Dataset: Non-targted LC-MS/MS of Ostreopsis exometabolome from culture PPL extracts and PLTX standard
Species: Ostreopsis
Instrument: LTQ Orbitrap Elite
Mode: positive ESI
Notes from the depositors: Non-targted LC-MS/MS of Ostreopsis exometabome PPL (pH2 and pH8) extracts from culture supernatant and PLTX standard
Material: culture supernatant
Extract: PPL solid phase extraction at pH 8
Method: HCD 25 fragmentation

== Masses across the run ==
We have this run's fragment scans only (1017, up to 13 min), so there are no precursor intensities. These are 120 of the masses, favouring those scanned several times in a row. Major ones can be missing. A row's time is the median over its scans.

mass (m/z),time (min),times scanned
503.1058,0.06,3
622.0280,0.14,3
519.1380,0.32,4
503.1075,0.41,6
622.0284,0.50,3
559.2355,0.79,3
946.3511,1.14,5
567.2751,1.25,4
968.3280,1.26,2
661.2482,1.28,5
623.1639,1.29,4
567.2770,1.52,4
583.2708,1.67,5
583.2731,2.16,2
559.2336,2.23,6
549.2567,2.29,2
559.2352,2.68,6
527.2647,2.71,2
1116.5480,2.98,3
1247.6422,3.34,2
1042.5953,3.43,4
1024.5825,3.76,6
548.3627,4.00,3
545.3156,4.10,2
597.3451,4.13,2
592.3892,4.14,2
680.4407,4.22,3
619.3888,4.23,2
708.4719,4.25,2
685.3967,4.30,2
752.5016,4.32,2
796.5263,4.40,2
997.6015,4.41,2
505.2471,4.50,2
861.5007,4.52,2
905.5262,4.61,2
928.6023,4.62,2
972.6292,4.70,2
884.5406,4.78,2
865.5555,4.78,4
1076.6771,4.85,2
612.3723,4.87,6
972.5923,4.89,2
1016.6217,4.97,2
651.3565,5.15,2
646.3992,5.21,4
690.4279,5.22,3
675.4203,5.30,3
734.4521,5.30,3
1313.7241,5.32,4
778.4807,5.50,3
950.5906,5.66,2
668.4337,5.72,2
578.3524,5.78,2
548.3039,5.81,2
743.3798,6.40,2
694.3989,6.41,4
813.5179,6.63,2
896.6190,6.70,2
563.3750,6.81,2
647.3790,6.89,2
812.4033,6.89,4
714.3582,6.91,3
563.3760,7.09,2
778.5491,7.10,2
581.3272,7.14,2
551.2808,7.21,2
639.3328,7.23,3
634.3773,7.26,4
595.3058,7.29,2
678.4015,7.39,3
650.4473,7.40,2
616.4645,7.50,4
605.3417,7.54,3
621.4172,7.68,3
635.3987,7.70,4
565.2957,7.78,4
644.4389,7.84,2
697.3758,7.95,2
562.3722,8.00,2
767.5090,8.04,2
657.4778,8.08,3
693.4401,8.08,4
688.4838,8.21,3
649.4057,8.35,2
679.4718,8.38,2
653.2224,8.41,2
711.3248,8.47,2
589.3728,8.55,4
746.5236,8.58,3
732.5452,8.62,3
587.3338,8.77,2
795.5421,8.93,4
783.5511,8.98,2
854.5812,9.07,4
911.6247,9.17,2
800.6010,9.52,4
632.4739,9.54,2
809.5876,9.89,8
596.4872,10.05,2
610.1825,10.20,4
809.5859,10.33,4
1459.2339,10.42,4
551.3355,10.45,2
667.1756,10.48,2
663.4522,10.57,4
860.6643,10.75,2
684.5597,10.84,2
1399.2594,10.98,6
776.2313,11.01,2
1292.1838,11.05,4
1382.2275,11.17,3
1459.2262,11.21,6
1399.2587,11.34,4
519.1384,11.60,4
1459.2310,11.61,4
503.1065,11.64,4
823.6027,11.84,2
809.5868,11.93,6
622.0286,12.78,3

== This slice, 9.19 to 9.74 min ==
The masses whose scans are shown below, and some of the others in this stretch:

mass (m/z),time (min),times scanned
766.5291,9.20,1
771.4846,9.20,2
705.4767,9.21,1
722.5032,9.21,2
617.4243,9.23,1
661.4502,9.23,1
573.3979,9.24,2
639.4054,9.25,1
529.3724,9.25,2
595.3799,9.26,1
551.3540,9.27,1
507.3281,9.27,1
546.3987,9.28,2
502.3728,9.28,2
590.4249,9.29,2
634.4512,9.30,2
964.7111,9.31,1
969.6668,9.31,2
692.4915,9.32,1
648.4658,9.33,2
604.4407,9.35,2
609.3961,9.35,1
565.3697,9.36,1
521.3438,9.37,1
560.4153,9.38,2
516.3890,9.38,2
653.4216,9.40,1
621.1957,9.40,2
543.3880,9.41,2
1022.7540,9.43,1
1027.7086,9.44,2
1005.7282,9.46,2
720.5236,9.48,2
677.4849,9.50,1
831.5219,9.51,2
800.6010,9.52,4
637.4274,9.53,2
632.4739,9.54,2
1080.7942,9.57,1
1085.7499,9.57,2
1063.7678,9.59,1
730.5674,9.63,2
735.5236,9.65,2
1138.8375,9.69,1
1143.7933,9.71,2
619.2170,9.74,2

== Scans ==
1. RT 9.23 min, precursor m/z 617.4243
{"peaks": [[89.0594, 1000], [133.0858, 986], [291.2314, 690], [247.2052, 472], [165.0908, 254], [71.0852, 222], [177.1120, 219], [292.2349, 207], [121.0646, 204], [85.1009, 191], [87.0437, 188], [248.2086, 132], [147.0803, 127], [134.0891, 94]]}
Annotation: Likely Nonoxynol-9, CCCCCCCCCc1ccc(OCCOCCOCCOCCOCCOCCOCCOCCOCCO)cc1 or a close isomer (C33H60O10, [M+H]+).
Annotated peaks:
- m/z 71.0852 C5H11+
- m/z 85.1009 C6H13+
- m/z 87.0437 C4H7O2+
- m/z 89.0594 C4H9O2+
- m/z 121.0646 C8H9O+
- m/z 147.0803 C10H11O+
- m/z 165.0908 C10H13O2+
- m/z 177.1120 C8H17O4+
- m/z 247.2052 C17H27O+
- m/z 291.2314 C19H31O2+
Chance of each structure for C33H60O10 [M+H]+:
- Nonoxynol-9, CCCCCCCCCc1ccc(OCCOCCOCCOCCOCCOCCOCCOCCOCCO)cc1: 0.38
- CCC(C)CC(C)(CC)c1ccc(OCCOCCOCCOCCOCCOCCOCCOCCOCCO)cc1: 0.13
- CCC(C)CCC(CC)c1ccc(OCCOCCOCCOCCOCCOCCOCCOCCOCCO)cc1: 0.09
- CCCCCCC(C)(C)c1ccc(OCCOCCOCCOCCOCCOCCOCCOCCOCCO)cc1: 0.06
- something else: 0.34

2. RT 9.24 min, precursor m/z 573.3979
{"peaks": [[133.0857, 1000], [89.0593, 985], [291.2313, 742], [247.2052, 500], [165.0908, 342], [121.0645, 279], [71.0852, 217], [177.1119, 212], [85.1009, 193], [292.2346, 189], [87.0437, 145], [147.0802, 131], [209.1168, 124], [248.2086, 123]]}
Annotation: Tentatively CCCCCCCCCc1ccc(OCCOCCOCCOCCOCCOCCOCCOCCO)cc1 or a related isomer (C31H56O9, [M+H]+). Class: Phenol ethers.
Annotated peaks:
- m/z 71.0852 C5H11+
- m/z 85.1009 C6H13+
- m/z 87.0437 C4H7O2+
- m/z 121.0645 C8H9O+
- m/z 147.0802 C10H11O+
- m/z 165.0908 C10H13O2+
- m/z 209.1168 C12H17O3+
- m/z 247.2052 C17H27O+
- m/z 291.2313 C19H31O2+
Chance of each structure for C31H56O9 [M+H]+:
- CCCCCCCCCc1ccc(OCCOCCOCCOCCOCCOCCOCCOCCO)cc1: 0.25
- CCCCCCC(C)(C)c1ccc(OCCOCCOCCOCCOCCOCCOCCOCCO)cc1: 0.06
- CCC(C)CCC(CC)c1ccc(OCCOCCOCCOCCOCCOCCOCCOCCO)cc1: 0.03
- something else: 0.66

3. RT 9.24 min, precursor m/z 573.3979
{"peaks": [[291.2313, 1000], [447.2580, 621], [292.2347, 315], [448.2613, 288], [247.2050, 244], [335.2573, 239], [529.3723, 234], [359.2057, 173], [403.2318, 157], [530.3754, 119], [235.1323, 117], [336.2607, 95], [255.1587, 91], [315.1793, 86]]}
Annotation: Best ion formula, uncertain: C31H57O9+.
Annotated peaks:
- m/z 235.1323 C14H19O3+
- m/z 247.2050 C17H27O+
- m/z 255.1587 C14H23O4+
- m/z 291.2313 C19H31O2+
- m/z 315.1793 C16H27O6+
- m/z 335.2573 C21H35O3+
- m/z 359.2057 C18H31O7+
- m/z 403.2318 C20H35O8+
- m/z 447.2580 C22H39O9+
- m/z 529.3723 C29H53O8+ (C2H4O lost)
Chance of each structure for C31H56O9 [M+H]+:
- CCCCCCCCCc1ccc(OCCOCCOCCOCCOCCOCCOCCOCCO)cc1: 0.19
- CCCCCCC(C)(C)c1ccc(OCCOCCOCCOCCOCCOCCOCCOCCO)cc1: 0.15
- CCCCCC(C)(CC)c1ccc(OCCOCCOCCOCCOCCOCCOCCOCCO)cc1: 0.06
- CCCCC(CCCC)c1ccc(OCCOCCOCCOCCOCCOCCOCCOCCO)cc1: 0.05
- something else: 0.55

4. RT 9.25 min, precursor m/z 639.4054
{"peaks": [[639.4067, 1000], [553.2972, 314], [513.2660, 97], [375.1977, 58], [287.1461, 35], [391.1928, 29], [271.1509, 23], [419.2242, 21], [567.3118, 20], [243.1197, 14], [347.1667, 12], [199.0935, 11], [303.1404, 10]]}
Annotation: Comes out with scan 1, and the two masses fit one molecule, C33H60O10, as [M+H]+ there and [M+Na]+ here. The ion is then C33H60NaO10+.
Annotated peaks:
- m/z 243.1197 C10H20NaO5+
- m/z 271.1509 C12H24NaO5+
- m/z 287.1461 C12H24NaO6+
- m/z 375.1977 C16H32NaO8+
- m/z 391.1928 C16H32NaO9+
- m/z 419.2242 C18H36NaO9+
- m/z 513.2660 C24H42NaO10+
- m/z 553.2972 C27H46NaO10+ (C6H14 lost)
- m/z 567.3118 C28H48NaO10+ (C5H12 lost)
- m/z 639.4067 C33H60NaO10+ precursor

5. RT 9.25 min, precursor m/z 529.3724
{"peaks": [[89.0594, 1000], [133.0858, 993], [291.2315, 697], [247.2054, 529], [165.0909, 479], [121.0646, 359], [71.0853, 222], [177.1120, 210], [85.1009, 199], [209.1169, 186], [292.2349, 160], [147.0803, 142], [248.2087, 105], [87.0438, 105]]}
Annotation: Ion C29H53O8+, likely [M+H]+ of C29H52O8; structure open.
Annotated peaks:
- m/z 71.0853 C5H11+
- m/z 85.1009 C6H13+
- m/z 87.0438 C4H7O2+
- m/z 121.0646 C8H9O+
- m/z 147.0803 C10H11O+
- m/z 165.0909 C10H13O2+
- m/z 209.1169 C12H17O3+
- m/z 247.2054 C17H27O+
- m/z 291.2315 C19H31O2+
Chance of each structure for C29H52O8 [M+H]+:
- CCCCCCCCCc1ccc(OCCOCCOCCOCCOCCOCCOCCO)cc1: 0.22
- CCCCCCC(C)(C)c1ccc(OCCOCCOCCOCCOCCOCCOCCO)cc1: 0.15
- something else: 0.63

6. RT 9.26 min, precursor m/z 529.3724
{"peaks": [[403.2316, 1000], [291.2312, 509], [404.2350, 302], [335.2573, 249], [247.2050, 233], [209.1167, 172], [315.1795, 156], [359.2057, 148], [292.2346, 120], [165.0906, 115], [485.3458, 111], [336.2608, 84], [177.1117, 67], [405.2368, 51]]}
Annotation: Best ion formula, uncertain: C29H53O8+.
Annotated peaks:
- m/z 165.0906 C10H13O2+
- m/z 209.1167 C12H17O3+
- m/z 247.2050 C17H27O+
- m/z 291.2312 C19H31O2+
- m/z 315.1795 C16H27O6+
- m/z 335.2573 C21H35O3+
- m/z 359.2057 C18H31O7+
- m/z 403.2316 C20H35O8+
- m/z 485.3458 C27H49O7+ (C2H4O lost)
Chance of each structure for C29H52O8 [M+H]+:
- CCCCCCC(C)(C)c1ccc(OCCOCCOCCOCCOCCOCCOCCO)cc1: 0.10
- CCCCCCCCCc1ccc(OCCOCCOCCOCCOCCOCCOCCO)cc1: 0.07
- something else: 0.83

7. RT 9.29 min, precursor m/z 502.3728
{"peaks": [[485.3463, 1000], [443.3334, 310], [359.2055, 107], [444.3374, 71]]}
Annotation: Ion C27H52NO7+, likely [M+NH4]+ of C27H48O7; structure open. A better scan would help confirm this.
Annotated peaks:
- m/z 359.2055 C18H31O7+
- m/z 485.3463 C27H49O7+ (NH3 lost)
Chance of each structure for C27H48O7 [M+NH4]+:
- CCCCCCC(C)(C)c1ccc(OCCOCCOCCOCCOCCOCCO)cc1: 0.19
- CCCCCCCCCc1ccc(OCCOCCOCCOCCOCCOCCO)cc1: 0.12
- something else: 0.69

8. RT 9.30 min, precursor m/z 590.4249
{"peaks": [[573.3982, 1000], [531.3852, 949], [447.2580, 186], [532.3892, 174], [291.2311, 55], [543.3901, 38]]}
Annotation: Appears at about the same time as scan 2, and the two masses fit one molecule, C31H56O9, as [M+H]+ there and [M+NH4]+ here. Tentatively CCCCCCCCCc1ccc(OCCOCCOCCOCCOCCOCCOCCOCCO)cc1 or a related isomer (C31H56O9, [M+NH4]+). Class: Phenol ethers. A better scan would help confirm this.
Annotated peaks:
- m/z 291.2311 C19H31O2+
- m/z 447.2580 C22H39O9+
- m/z 573.3982 C31H57O9+ (NH3 lost)
Chance of each structure for C31H56O9 [M+NH4]+:
- CCCCCCCCCc1ccc(OCCOCCOCCOCCOCCOCCOCCOCCO)cc1: 0.27
- CCCCCCC(C)(C)c1ccc(OCCOCCOCCOCCOCCOCCOCCOCCO)cc1: 0.18
- something else: 0.55

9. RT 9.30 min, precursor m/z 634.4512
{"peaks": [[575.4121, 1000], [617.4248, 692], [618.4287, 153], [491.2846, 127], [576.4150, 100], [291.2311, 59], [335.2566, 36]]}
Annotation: Appears at about the same time as scan 1, and the two masses fit one molecule, C33H60O10, as [M+H]+ there and [M+NH4]+ here. Likely Nonoxynol-9, CCCCCCCCCc1ccc(OCCOCCOCCOCCOCCOCCOCCOCCOCCO)cc1 or a close isomer (C33H60O10, [M+NH4]+). A better scan would help confirm this.
Annotated peaks:
- m/z 291.2311 C19H31O2+
- m/z 491.2846 C24H43O10+
- m/z 575.4121 C31H59O9+ (C2H5NO lost)
- m/z 617.4248 C33H61O10+ (NH3 lost)
Chance of each structure for C33H60O10 [M+NH4]+:
- Nonoxynol-9, CCCCCCCCCc1ccc(OCCOCCOCCOCCOCCOCCOCCOCCOCCO)cc1: 0.44
- CCCCCCC(C)(C)c1ccc(OCCOCCOCCOCCOCCOCCOCCOCCOCCO)cc1: 0.06
- CCC(C)CC(C)(CC)c1ccc(OCCOCCOCCOCCOCCOCCOCCOCCOCCO)cc1: 0.05
- CCC(C)CCC(CC)c1ccc(OCCOCCOCCOCCOCCOCCOCCOCCOCCO)cc1: 0.05
- something else: 0.40

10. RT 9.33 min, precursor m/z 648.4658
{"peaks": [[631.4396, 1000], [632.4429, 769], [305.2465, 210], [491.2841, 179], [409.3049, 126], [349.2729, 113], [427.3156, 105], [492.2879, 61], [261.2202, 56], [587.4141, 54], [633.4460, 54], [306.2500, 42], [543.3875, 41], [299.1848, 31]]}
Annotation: Ion C34H66NO10+, likely [M+NH4]+ of C34H62O10; structure open.
Annotated peaks:
- m/z 261.2202 C18H29O+
- m/z 305.2465 C20H33O2+
- m/z 349.2729 C22H37O3+
- m/z 491.2841 C24H43O10+
- m/z 543.3875 C30H55O8+
- m/z 587.4141 C32H59O9+ (C2H7NO lost)
- m/z 631.4396 C34H63O10+ (NH3 lost)
Chance of each structure for C34H62O10 [M+NH4]+:
- CCCCCCCCCCc1ccc(OCCOCCOCCOCCOCCOCCOCCOCCOCCO)cc1 (in silico): 0.16
- CCC(C)(C)c1ccc(OCCOCCOCCOCCOCCOCCOCCOCCOCCO)c(C(C)(C)CC)c1: 0.07
- something else: 0.77

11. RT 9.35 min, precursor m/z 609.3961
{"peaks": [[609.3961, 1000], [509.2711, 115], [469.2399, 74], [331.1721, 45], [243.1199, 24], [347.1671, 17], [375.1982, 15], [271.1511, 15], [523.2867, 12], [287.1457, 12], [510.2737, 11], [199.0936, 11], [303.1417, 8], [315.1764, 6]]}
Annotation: Ion C32H58NaO9+, likely [M+Na]+ of C32H58O9; structure open. This ion alone may not settle the call.
Annotated peaks:
- m/z 199.0936 C8H16NaO4+
- m/z 243.1199 C10H20NaO5+
- m/z 271.1511 C12H24NaO5+
- m/z 287.1457 C12H24NaO6+
- m/z 303.1417 C12H24NaO7+
- m/z 315.1764 C14H28NaO6+
- m/z 331.1721 C14H28NaO7+
- m/z 347.1671 C14H28NaO8+
- m/z 375.1982 C16H32NaO8+
- m/z 469.2399 C22H38NaO9+
- m/z 509.2711 C25H42NaO9+
- m/z 523.2867 C26H44NaO9+ (C6H14 lost)
- m/z 609.3961 C32H58NaO9+ precursor

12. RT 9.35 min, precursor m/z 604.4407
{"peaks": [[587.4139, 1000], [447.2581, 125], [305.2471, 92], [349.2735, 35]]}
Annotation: Comes out with scan 11, and together they fit one molecule, C32H58O9, as [M+Na]+ there and [M+NH4]+ here. The ion is then C32H62NO9+.
Annotated peaks:
- m/z 305.2471 C20H33O2+
- m/z 447.2581 C22H39O9+
- m/z 587.4139 C32H59O9+ (NH3 lost)

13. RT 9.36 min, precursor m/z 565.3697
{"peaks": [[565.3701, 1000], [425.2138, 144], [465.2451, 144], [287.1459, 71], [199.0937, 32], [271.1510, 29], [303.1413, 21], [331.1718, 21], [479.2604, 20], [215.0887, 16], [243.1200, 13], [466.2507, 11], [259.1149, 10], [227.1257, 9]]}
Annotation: Ion C30H54NaO8+, likely [M+Na]+ of C30H54O8; structure open. This ion alone may not settle the call.
Annotated peaks:
- m/z 199.0937 C8H16NaO4+
- m/z 215.0887 C8H16NaO5+
- m/z 227.1257 C10H20NaO4+
- m/z 243.1200 C10H20NaO5+
- m/z 259.1149 C10H20NaO6+
- m/z 271.1510 C12H24NaO5+
- m/z 287.1459 C12H24NaO6+
- m/z 303.1413 C12H24NaO7+
- m/z 331.1718 C14H28NaO7+
- m/z 425.2138 C20H34NaO8+
- m/z 465.2451 C23H38NaO8+
- m/z 479.2604 C24H40NaO8+ (C6H14 lost)
- m/z 565.3701 C30H54NaO8+ precursor

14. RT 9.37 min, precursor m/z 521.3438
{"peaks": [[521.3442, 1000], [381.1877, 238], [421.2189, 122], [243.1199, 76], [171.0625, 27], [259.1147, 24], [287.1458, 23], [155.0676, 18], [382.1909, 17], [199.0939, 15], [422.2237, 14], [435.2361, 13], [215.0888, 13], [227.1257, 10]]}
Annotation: Tentatively CCCCCCCCCCc1ccc(OCCOCCOCCOCCOCCOCCO)cc1 or a related isomer (C28H50O7, [M+Na]+). This ion alone may not settle the call.
Annotated peaks:
- m/z 155.0676 C6H12NaO3+
- m/z 171.0625 C6H12NaO4+
- m/z 199.0939 C8H16NaO4+
- m/z 215.0888 C8H16NaO5+
- m/z 227.1257 C10H20NaO4+
- m/z 243.1199 C10H20NaO5+
- m/z 259.1147 C10H20NaO6+
- m/z 287.1458 C12H24NaO6+
- m/z 381.1877 C18H30NaO7+
- m/z 421.2189 C21H34NaO7+
- m/z 435.2361 C22H36NaO7+ (C6H14 lost)
- m/z 521.3442 C28H50NaO7+ precursor

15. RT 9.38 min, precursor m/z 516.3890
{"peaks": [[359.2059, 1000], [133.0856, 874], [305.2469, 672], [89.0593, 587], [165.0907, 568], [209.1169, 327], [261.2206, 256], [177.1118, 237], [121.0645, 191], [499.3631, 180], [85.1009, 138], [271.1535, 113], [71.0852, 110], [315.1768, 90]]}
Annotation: Comes out with scan 14, and the two masses fit one molecule, C28H50O7, as [M+Na]+ there and [M+NH4]+ here. Tentatively CCCCCCCCCCc1ccc(OCCOCCOCCOCCOCCOCCO)cc1 or a related isomer (C28H50O7, [M+NH4]+).
Annotated peaks:
- m/z 71.0852 C5H11+
- m/z 85.1009 C6H13+
- m/z 121.0645 C8H9O+
- m/z 165.0907 C10H13O2+
- m/z 209.1169 C12H17O3+
- m/z 261.2206 C18H29O+
- m/z 271.1535 C14H23O5+
- m/z 359.2059 C18H31O7+
- m/z 499.3631 C28H51O7+ (NH3 lost)
Chance of each structure for C28H50O7 [M+NH4]+:
- CCCCCCCCCCc1ccc(OCCOCCOCCOCCOCCOCCO)cc1: 0.30
- CCCCCCCC(C)(C)c1ccc(OCCOCCOCCOCCOCCOCCO)cc1 (in silico): 0.03
- something else: 0.67

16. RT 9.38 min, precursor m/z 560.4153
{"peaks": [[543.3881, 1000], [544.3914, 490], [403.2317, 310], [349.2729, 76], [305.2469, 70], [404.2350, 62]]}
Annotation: Appears at about the same time as scan 13, and together they fit one molecule, C30H54O8, as [M+Na]+ there and [M+NH4]+ here. So this ion is probably C30H58NO8+.
Annotated peaks:
- m/z 305.2469 C20H33O2+
- m/z 403.2317 C20H35O8+
- m/z 543.3881 C30H55O8+ (NH3 lost)

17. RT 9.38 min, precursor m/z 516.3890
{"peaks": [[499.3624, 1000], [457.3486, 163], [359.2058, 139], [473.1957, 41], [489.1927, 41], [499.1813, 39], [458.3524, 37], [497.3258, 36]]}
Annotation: Appears at about the same time as scan 14, and the two masses fit one molecule, C28H50O7, as [M+Na]+ there and [M+NH4]+ here. Tentatively CCCCCCCCCCc1ccc(OCCOCCOCCOCCOCCOCCO)cc1 or a related isomer (C28H50O7, [M+NH4]+). A better scan would help confirm this.
Annotated peaks:
- m/z 359.2058 C18H31O7+
- m/z 499.3624 C28H51O7+ (NH3 lost)
Chance of each structure for C28H50O7 [M+NH4]+:
- CCCCCCCCCCc1ccc(OCCOCCOCCOCCOCCOCCO)cc1: 0.27
- CCCCCCCC(C)(C)c1ccc(OCCOCCOCCOCCOCCOCCO)cc1 (in silico): 0.03
- something else: 0.70

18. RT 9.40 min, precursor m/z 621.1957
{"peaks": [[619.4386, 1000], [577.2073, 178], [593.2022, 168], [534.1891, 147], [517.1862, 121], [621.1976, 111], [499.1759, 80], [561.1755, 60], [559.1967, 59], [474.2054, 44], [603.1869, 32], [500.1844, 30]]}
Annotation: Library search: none. Formula: undetermined. Losses from the precursor: CO to 593.2022, CO2 to 577.2073.

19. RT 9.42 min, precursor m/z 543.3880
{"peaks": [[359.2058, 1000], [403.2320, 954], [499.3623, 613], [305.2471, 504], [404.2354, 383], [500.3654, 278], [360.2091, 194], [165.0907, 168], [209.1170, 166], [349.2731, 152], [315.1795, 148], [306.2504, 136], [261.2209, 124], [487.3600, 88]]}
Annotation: Comes out with scan 13, and together they fit one molecule, C30H54O8, as [M+Na]+ there and [M+H]+ here. That would make the ion C30H55O8+.
Annotated peaks:
- m/z 165.0907 C10H13O2+
- m/z 209.1170 C12H17O3+
- m/z 261.2209 C18H29O+
- m/z 305.2471 C20H33O2+
- m/z 315.1795 C16H27O6+
- m/z 349.2731 C22H37O3+
- m/z 359.2058 C18H31O7+
- m/z 403.2320 C20H35O8+
- m/z 487.3600 C27H51O7+ (C3H4O lost)
- m/z 499.3623 C28H51O7+ (C2H4O lost)

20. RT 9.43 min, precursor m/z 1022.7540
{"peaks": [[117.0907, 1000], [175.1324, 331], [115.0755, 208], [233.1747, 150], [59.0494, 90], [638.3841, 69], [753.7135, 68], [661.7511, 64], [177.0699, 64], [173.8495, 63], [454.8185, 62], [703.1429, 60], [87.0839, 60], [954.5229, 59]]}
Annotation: Likely CC(O)COC(C)COC(C)COC(C)COC(C)COC(C)COC(C)COC(C)COC(C)COC(C)COC(C)COC(C)COC(C)COC(C)COC(C)COC(C)COC(C)CO (C51H104O18, [M+NH4]+).
Annotated peaks:
- m/z 59.0494 C3H7O+
- m/z 115.0755 C6H11O2+
- m/z 117.0907 C6H13O2+
- m/z 175.1324 C9H19O3+
- m/z 177.0699 C14H9+
- m/z 233.1747 C12H25O4+
Chance of each structure for C51H104O18 [M+NH4]+:
- CC(O)COC(C)COC(C)COC(C)COC(C)COC(C)COC(C)COC(C)COC(C)COC(C)COC(C)COC(C)COC(C)COC(C)COC(C)COC(C)COC(C)CO: 0.70
- something else: 0.30

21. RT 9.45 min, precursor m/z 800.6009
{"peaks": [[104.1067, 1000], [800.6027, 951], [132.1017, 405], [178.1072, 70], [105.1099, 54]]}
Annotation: Best ion formula, uncertain: C48H82NO8+.
Annotated peaks:
- m/z 104.1067 C5H14NO+
- m/z 132.1017 C6H14NO2+
- m/z 178.1072 C7H16NO4+
- m/z 800.6027 C48H82NO8+ precursor

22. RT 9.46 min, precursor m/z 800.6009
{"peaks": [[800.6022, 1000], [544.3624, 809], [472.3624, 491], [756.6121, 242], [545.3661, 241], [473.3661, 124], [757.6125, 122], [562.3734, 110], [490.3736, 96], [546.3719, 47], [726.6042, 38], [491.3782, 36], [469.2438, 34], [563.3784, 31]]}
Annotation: Best ion formula, uncertain: C48H82NO8+.
Annotated peaks:
- m/z 472.3624 C26H50NO6+
- m/z 490.3736 C26H52NO7+
- m/z 544.3624 C32H50NO6+
- m/z 562.3734 C32H52NO7+
- m/z 726.6042 C46H80NO5+ (C2H2O3 lost)
- m/z 756.6121 C47H82NO6+ (CO2 lost)
- m/z 800.6022 C48H82NO8+ precursor

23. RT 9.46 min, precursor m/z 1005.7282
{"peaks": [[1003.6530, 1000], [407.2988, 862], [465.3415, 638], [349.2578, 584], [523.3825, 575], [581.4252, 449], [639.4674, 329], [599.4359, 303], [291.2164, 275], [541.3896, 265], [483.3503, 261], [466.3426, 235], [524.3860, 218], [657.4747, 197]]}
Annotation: Appears at about the same time as scan 20, and the two masses fit one molecule, C51H104O18, as [M+NH4]+ there and [M+H]+ here. So this ion is probably C51H105O18+.
Annotated peaks:
- m/z 291.2164 C15H31O5+
- m/z 349.2578 C18H37O6+
- m/z 407.2988 C21H43O7+
- m/z 465.3415 C24H49O8+
- m/z 483.3503 C24H51O9+
- m/z 581.4252 C30H61O10+
- m/z 599.4359 C30H63O11+
- m/z 639.4674 C33H67O11+
- m/z 657.4747 C33H69O12+
Chance of each structure for C51H104O18 [M+H]+:
- CC(O)COC(C)COC(C)COC(C)COC(C)COC(C)COC(C)COC(C)COC(C)COC(C)COC(C)COC(C)COC(C)COC(C)COC(C)COC(C)COC(C)CO: 0.37
- something else: 0.63

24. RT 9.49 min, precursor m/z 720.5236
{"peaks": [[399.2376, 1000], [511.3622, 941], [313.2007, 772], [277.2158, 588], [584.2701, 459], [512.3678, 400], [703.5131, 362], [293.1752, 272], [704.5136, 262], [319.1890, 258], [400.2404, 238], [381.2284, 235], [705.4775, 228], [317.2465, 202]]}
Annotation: Ion formula C38H74NO11+; adduct and structure open. A better scan would help confirm this.

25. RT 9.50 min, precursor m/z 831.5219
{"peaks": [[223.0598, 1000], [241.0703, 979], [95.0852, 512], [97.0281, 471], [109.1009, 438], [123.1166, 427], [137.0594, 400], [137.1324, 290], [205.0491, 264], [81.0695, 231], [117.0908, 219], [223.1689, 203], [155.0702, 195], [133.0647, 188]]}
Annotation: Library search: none. Formula: undetermined. By mass alone: 155.0702 C8H11O3+, 137.1324 C10H17+, 123.1166 C9H15+, 117.0908 C6H13O2+, 109.1009 C8H13+, 95.0852 C7H11+, 81.0695 C6H9+.

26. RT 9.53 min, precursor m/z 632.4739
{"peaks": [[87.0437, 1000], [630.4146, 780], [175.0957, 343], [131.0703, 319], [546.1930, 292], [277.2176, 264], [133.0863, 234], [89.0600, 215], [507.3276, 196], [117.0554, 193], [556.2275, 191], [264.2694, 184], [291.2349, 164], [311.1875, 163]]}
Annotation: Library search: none. Formula: undetermined. By mass alone: 131.0703 C6H11O3+, 89.0600 C4H9O2+, 87.0437 C4H7O2+.

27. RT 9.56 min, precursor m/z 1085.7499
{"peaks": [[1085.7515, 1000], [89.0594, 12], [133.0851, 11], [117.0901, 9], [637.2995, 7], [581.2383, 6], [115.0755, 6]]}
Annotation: Ion C54H110NaO19+, likely [M+Na]+ of C54H110O19; structure open. Class: Organooxygen compounds. This ion alone may not settle the call.
Annotated peaks:
- m/z 89.0594 C4H9O2+
- m/z 115.0755 C6H11O2+
- m/z 117.0901 C6H13O2+
- m/z 1085.7515 C54H110NaO19+ precursor

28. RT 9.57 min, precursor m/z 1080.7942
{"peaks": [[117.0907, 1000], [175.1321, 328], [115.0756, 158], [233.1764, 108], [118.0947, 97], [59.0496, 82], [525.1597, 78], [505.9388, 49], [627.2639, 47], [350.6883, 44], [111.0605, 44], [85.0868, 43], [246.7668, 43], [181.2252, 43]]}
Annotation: Elutes with scan 27, and together they fit one molecule, C54H110O19, as [M+Na]+ there and [M+NH4]+ here. The ion is then C54H114NO19+.
Annotated peaks:
- m/z 59.0496 C3H7O+
- m/z 115.0756 C6H11O2+
- m/z 117.0907 C6H13O2+
- m/z 175.1321 C9H19O3+
- m/z 233.1764 C15H23NO+•
Chance of each structure for C54H110O19 [M+NH4]+:
- CC(O)COC(C)COC(C)COC(C)COC(C)COC(C)COC(C)COC(C)COC(C)COC(C)COC(C)COC(C)COC(C)COC(C)COC(C)COC(C)COC(C)COC(C)CO: 0.45
- something else: 0.55

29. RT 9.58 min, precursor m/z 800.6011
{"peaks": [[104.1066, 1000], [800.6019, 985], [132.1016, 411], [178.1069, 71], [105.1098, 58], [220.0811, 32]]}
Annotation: Best ion formula, uncertain: C48H82NO8+.
Annotated peaks:
- m/z 104.1066 C5H14NO+
- m/z 132.1016 C6H14NO2+
- m/z 178.1069 C7H16NO4+
- m/z 800.6019 C48H82NO8+ precursor

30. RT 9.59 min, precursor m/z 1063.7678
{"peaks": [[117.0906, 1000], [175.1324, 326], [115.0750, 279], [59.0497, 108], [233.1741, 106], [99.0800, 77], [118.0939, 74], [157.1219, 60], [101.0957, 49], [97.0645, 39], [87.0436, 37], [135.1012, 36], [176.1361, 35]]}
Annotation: Appears at about the same time as scan 27, and the two masses fit one molecule, C54H110O19, as [M+Na]+ there and [M+H]+ here. [M+H]+ of C54H110O19; best candidate, uncertain: CC(O)COC(C)COC(C)COC(C)COC(C)COC(C)COC(C)COC(C)COC(C)COC(C)COC(C)COC(C)COC(C)COC(C)COC(C)COC(C)COC(C)COC(C)CO.
Annotated peaks:
- m/z 59.0497 C3H7O+
- m/z 99.0800 C6H11O+
- m/z 101.0957 C6H13O+
- m/z 115.0750 C6H11O2+
- m/z 117.0906 C6H13O2+
- m/z 157.1219 C9H17O2+
- m/z 175.1324 C9H19O3+
- m/z 233.1741 C12H25O4+
Chance of each structure for C54H110O19 [M+H]+:
- CC(O)COC(C)COC(C)COC(C)COC(C)COC(C)COC(C)COC(C)COC(C)COC(C)COC(C)COC(C)COC(C)COC(C)COC(C)COC(C)COC(C)COC(C)CO: 0.52
- something else: 0.48

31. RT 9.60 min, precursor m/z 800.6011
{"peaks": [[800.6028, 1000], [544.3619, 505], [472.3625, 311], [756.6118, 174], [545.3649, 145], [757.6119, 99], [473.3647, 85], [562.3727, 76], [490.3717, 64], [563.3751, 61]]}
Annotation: Best ion formula, uncertain: C48H82NO8+.
Annotated peaks:
- m/z 472.3625 C26H50NO6+
- m/z 490.3717 C26H52NO7+
- m/z 544.3619 C32H50NO6+
- m/z 562.3727 C32H52NO7+
- m/z 756.6118 C47H82NO6+ (CO2 lost)
- m/z 800.6028 C48H82NO8+ precursor

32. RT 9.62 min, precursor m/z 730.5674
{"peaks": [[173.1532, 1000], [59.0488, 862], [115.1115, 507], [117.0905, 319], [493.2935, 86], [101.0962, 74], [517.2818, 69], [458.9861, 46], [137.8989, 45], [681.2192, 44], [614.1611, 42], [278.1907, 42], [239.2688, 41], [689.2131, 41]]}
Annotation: Ion C37H80NO12+, likely [M+NH4]+ of C37H76O12; structure open. Class: Organooxygen compounds.
Annotated peaks:
- m/z 59.0488 C3H7O+
- m/z 101.0962 C6H13O+
- m/z 115.1115 C7H15O+
- m/z 117.0905 C6H13O2+
- m/z 173.1532 C10H21O2+
- m/z 278.1907 C20H24N+
Chance of each structure for C37H76O12 [M+NH4]+:
- CCCCOCC(C)OCC(C)OCC(C)OCC(C)OCC(C)OCC(C)OCC(C)OCC(C)OCC(C)OCC(C)OCC(C)O: 0.35
- CCCCOC(C)COC(C)COC(C)COC(C)COC(C)COC(C)COC(C)COC(C)COC(C)COC(C)COC(C)CO: 0.20
- CCCCOCCCOCCCOCCCOCCCOCCCOCCCOCCCOCCCOCCCOCCCOCCCO: 0.03
- something else: 0.42

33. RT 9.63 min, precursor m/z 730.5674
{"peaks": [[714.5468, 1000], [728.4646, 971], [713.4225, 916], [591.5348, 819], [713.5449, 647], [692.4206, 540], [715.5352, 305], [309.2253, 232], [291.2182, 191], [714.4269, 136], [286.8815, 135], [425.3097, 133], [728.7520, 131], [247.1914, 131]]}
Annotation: Best ion formula, uncertain: C37H80NO12+. A better scan would help confirm this.

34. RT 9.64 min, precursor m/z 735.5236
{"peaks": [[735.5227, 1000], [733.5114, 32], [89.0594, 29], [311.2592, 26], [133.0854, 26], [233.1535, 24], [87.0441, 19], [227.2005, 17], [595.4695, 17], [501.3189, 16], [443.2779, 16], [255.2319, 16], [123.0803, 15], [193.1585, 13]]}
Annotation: Elutes with scan 32, and together they fit one molecule, C37H76O12, as [M+NH4]+ there and [M+Na]+ here. The ion is then C37H76NaO12+.
Annotated peaks:
- m/z 87.0441 C4H7O2+
- m/z 89.0594 C4H9O2+
- m/z 123.0803 C8H11O+
- m/z 193.1585 C13H21O+
- m/z 227.2005 C14H27O2+
- m/z 233.1535 C15H21O2+
- m/z 255.2319 C16H31O2+
- m/z 311.2592 C19H35O3+
- m/z 735.5227 C37H76NaO12+ precursor

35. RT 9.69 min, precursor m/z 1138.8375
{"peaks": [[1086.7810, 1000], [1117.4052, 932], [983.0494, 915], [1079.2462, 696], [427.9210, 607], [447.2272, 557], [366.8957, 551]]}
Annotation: Best ion formula, uncertain: C57H120NO20+. A better scan would help confirm this. Some main peaks are unassigned, so the spectrum may be mixed.

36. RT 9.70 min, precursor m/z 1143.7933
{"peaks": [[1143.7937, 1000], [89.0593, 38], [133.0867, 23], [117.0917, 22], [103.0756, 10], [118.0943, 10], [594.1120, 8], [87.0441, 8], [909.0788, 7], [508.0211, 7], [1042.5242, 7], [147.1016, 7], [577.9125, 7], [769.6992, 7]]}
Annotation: [M+Na]+ of C57H116O20; best candidate, uncertain: CC(O)COC(C)COC(C)COC(C)COC(C)COC(C)COC(C)COC(C)COC(C)COC(C)COC(C)COC(C)COC(C)COC(C)COC(C)COC(C)COC(C)COC(C)COC(C)CO. This ion alone may not settle the call.
Annotated peaks:
- m/z 87.0441 C4H7O2+
- m/z 89.0593 C4H9O2+
- m/z 103.0756 C5H11O2+
- m/z 117.0917 C6H13O2+
- m/z 147.1016 C7H15O3+
- m/z 1143.7937 C57H116NaO20+ precursor

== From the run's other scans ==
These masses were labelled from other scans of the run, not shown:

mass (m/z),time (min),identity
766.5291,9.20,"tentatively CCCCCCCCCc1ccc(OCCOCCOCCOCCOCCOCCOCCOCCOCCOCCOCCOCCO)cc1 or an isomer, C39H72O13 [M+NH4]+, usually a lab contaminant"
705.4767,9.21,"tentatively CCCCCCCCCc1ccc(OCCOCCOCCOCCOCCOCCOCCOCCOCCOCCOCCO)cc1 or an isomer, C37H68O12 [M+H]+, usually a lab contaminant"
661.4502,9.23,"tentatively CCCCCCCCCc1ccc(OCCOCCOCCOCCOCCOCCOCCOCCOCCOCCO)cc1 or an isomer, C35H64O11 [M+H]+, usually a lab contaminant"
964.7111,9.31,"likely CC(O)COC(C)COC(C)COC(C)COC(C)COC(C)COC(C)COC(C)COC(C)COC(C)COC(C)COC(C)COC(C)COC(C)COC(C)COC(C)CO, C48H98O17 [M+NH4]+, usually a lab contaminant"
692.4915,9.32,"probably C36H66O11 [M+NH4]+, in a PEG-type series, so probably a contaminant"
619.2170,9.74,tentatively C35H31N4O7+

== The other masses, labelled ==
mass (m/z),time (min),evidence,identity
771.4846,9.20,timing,"probably [M+Na]+ of the molecule that gives 766.5291 (C39H72O13), usually a lab contaminant"
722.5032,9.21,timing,"probably [M+NH4]+ of the molecule that gives 705.4767 (C37H68O12), usually a lab contaminant"
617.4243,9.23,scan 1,"likely Nonoxynol-9 or an isomer, C33H60O10 [M+H]+, usually a lab contaminant"
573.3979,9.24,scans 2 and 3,"tentatively CCCCCCCCCc1ccc(OCCOCCOCCOCCOCCOCCOCCOCCO)cc1 or an isomer, C31H56O9 [M+H]+, usually a lab contaminant"
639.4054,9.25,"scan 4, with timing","probably [M+Na]+ of the molecule that gives 617.4243 (likely Nonoxynol-9 or an isomer), usually a lab contaminant"
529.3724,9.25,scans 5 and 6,"probably C29H52O8 [M+H]+, in a PEG-type series, so probably a contaminant"
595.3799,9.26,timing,"probably [M+Na]+ of the molecule that gives 573.3979 (tentatively CCCCCCCCCc1ccc(OCCOCCOCCOCCOCCOCCOCCOCCO)cc1 or an isomer), usually a lab contaminant"
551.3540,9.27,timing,"probably [M+Na]+ of the molecule that gives 529.3724 (C29H52O8), in a PEG-type series, so probably a contaminant"
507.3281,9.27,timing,"probably [M+Na]+ of the molecule that gives 502.3728 (C27H48O7), in a PEG-type series, so probably a contaminant"
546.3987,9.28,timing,"probably [M+NH4]+ of the molecule that gives 529.3724 (C29H52O8), in a PEG-type series, so probably a contaminant"
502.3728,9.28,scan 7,"probably C27H48O7 [M+NH4]+, in a PEG-type series, so probably a contaminant"
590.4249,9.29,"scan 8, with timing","probably [M+NH4]+ of the molecule that gives 573.3979 (tentatively CCCCCCCCCc1ccc(OCCOCCOCCOCCOCCOCCOCCOCCO)cc1 or an isomer), usually a lab contaminant"
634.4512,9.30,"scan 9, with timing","probably [M+NH4]+ of the molecule that gives 617.4243 (likely Nonoxynol-9 or an isomer), usually a lab contaminant"
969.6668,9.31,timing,"probably [M+Na]+ of the molecule that gives 964.7111 (C48H98O17), usually a lab contaminant"
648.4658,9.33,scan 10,"probably C34H62O10 [M+NH4]+, in a PEG-type series, so probably a contaminant"
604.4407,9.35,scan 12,"probably C32H58O9 [M+NH4]+, in a PEG-type series, so probably a contaminant"
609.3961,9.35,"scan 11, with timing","probably [M+Na]+ of the molecule that gives 604.4407 (C32H58O9), in a PEG-type series, so probably a contaminant"
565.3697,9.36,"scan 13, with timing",probably [M+Na]+ of the molecule that gives 543.3880 (C30H54O8)
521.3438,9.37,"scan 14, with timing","probably [M+Na]+ of the molecule that gives 516.3890 (tentatively CCCCCCCCCCc1ccc(OCCOCCOCCOCCOCCOCCO)cc1 or an isomer), usually a lab contaminant"
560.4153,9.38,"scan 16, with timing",probably [M+NH4]+ of the molecule that gives 543.3880 (C30H54O8)
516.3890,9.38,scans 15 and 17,"tentatively CCCCCCCCCCc1ccc(OCCOCCOCCOCCOCCOCCO)cc1 or an isomer, C28H50O7 [M+NH4]+, usually a lab contaminant"
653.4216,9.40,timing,"probably [M+Na]+ of the molecule that gives 648.4658 (C34H62O10), in a PEG-type series, so probably a contaminant"
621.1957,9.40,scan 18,unknown
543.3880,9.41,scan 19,probably C30H54O8 [M+H]+
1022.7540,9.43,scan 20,"likely CC(O)COC(C)COC(C)COC(C)COC(C)COC(C)COC(C)COC(C)COC(C)COC(C)COC(C)COC(C)COC(C)COC(C)COC(C)COC(C)COC(C)CO, C51H104O18 [M+NH4]+, usually a lab contaminant"
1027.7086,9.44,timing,"probably [M+Na]+ of the molecule that gives 1022.7540 (C51H104O18), usually a lab contaminant"
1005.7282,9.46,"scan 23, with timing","probably [M+H]+ of the molecule that gives 1022.7540 (C51H104O18), usually a lab contaminant"
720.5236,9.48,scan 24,probably C38H74NO11+
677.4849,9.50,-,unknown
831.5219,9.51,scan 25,unknown
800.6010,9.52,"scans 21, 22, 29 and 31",tentatively C48H82NO8+
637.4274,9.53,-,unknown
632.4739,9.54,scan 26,unknown
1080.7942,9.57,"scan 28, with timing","probably [M+NH4]+ of the molecule that gives 1063.7678 (C54H110O19), usually a lab contaminant"
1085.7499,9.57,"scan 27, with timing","probably [M+Na]+ of the molecule that gives 1063.7678 (C54H110O19), usually a lab contaminant"
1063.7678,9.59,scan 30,"tentatively CC(O)COC(C)COC(C)COC(C)COC(C)COC(C)COC(C)COC(C)COC(C)COC(C)COC(C)COC(C)COC(C)COC(C)COC(C)COC(C)COC(C)COC(C)CO, C54H110O19 [M+H]+, usually a lab contaminant"
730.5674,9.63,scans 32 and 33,probably C37H76O12 [M+NH4]+
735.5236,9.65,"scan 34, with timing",probably [M+Na]+ of the molecule that gives 730.5674 (C37H76O12)
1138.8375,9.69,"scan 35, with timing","probably [M+NH4]+ of the molecule that gives 1143.7933 (C57H116O20), usually a lab contaminant"
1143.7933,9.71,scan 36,"tentatively CC(O)COC(C)COC(C)COC(C)COC(C)COC(C)COC(C)COC(C)COC(C)COC(C)COC(C)COC(C)COC(C)COC(C)COC(C)COC(C)COC(C)COC(C)COC(C)CO, C57H116O20 [M+Na]+, usually a lab contaminant"

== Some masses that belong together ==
- At 9.20 min, 2 masses probably come from one molecule, tentatively CCCCCCCCCc1ccc(OCCOCCOCCOCCOCCOCCOCCOCCOCCOCCOCCOCCO)cc1 or an isomer (C39H72O13), usually a lab contaminant: 766.5291 [M+NH4]+ and 771.4846 [M+Na]+.
- At 9.21 min, 2 masses probably come from one molecule, tentatively CCCCCCCCCc1ccc(OCCOCCOCCOCCOCCOCCOCCOCCOCCOCCOCCO)cc1 or an isomer (C37H68O12), usually a lab contaminant: 705.4767 [M+H]+ and 722.5032 [M+NH4]+.
- At 9.23 min, 3 masses probably come from one molecule, likely Nonoxynol-9 or an isomer (C33H60O10), usually a lab contaminant: 617.4243 [M+H]+, 639.4054 [M+Na]+ and 634.4512 [M+NH4]+.
- At 9.24 min, 3 masses probably come from one molecule, tentatively CCCCCCCCCc1ccc(OCCOCCOCCOCCOCCOCCOCCOCCO)cc1 or an isomer (C31H56O9), usually a lab contaminant: 573.3979 [M+H]+, 595.3799 [M+Na]+ and 590.4249 [M+NH4]+.
- At 9.25 min, 3 masses probably come from one molecule, C29H52O8, in a PEG-type series, so probably a contaminant: 529.3724 [M+H]+, 551.3540 [M+Na]+ and 546.3987 [M+NH4]+.
- At 9.28 min, 2 masses probably come from one molecule, C27H48O7, in a PEG-type series, so probably a contaminant: 502.3728 [M+NH4]+ and 507.3281 [M+Na]+.
- At 9.31 min, 2 masses probably come from one molecule, likely CC(O)COC(C)COC(C)COC(C)COC(C)COC(C)COC(C)COC(C)COC(C)COC(C)COC(C)COC(C)COC(C)COC(C)COC(C)COC(C)CO (C48H98O17), usually a lab contaminant: 964.7111 [M+NH4]+ and 969.6668 [M+Na]+.
- At 9.33 min, 2 masses probably come from one molecule, C34H62O10, in a PEG-type series, so probably a contaminant: 648.4658 [M+NH4]+ and 653.4216 [M+Na]+.
- At 9.35 min, 2 masses probably come from one molecule, C32H58O9, in a PEG-type series, so probably a contaminant: 604.4407 [M+NH4]+ and 609.3961 [M+Na]+.
- At 9.38 min, 2 masses probably come from one molecule, tentatively CCCCCCCCCCc1ccc(OCCOCCOCCOCCOCCOCCO)cc1 or an isomer (C28H50O7), usually a lab contaminant: 516.3890 [M+NH4]+ and 521.3438 [M+Na]+.
- At 9.41 min, 3 masses probably come from one molecule, C30H54O8: 543.3880 [M+H]+, 565.3697 [M+Na]+ and 560.4153 [M+NH4]+.
- At 9.43 min, 3 masses probably come from one molecule, likely CC(O)COC(C)COC(C)COC(C)COC(C)COC(C)COC(C)COC(C)COC(C)COC(C)COC(C)COC(C)COC(C)COC(C)COC(C)COC(C)COC(C)CO (C51H104O18), usually a lab contaminant: 1022.7540 [M+NH4]+, 1005.7282 [M+H]+ and 1027.7086 [M+Na]+.
- At 9.59 min, 3 masses probably come from one molecule, tentatively CC(O)COC(C)COC(C)COC(C)COC(C)COC(C)COC(C)COC(C)COC(C)COC(C)COC(C)COC(C)COC(C)COC(C)COC(C)COC(C)COC(C)COC(C)CO (C54H110O19), usually a lab contaminant: 1063.7678 [M+H]+, 1085.7499 [M+Na]+ and 1080.7942 [M+NH4]+.
- At 9.63 min, 2 masses probably come from one molecule, C37H76O12: 730.5674 [M+NH4]+ and 735.5236 [M+Na]+.
- At 9.71 min, 2 masses probably come from one molecule, tentatively CC(O)COC(C)COC(C)COC(C)COC(C)COC(C)COC(C)COC(C)COC(C)COC(C)COC(C)COC(C)COC(C)COC(C)COC(C)COC(C)COC(C)COC(C)COC(C)CO (C57H116O20), usually a lab contaminant: 1143.7933 [M+Na]+ and 1138.8375 [M+NH4]+.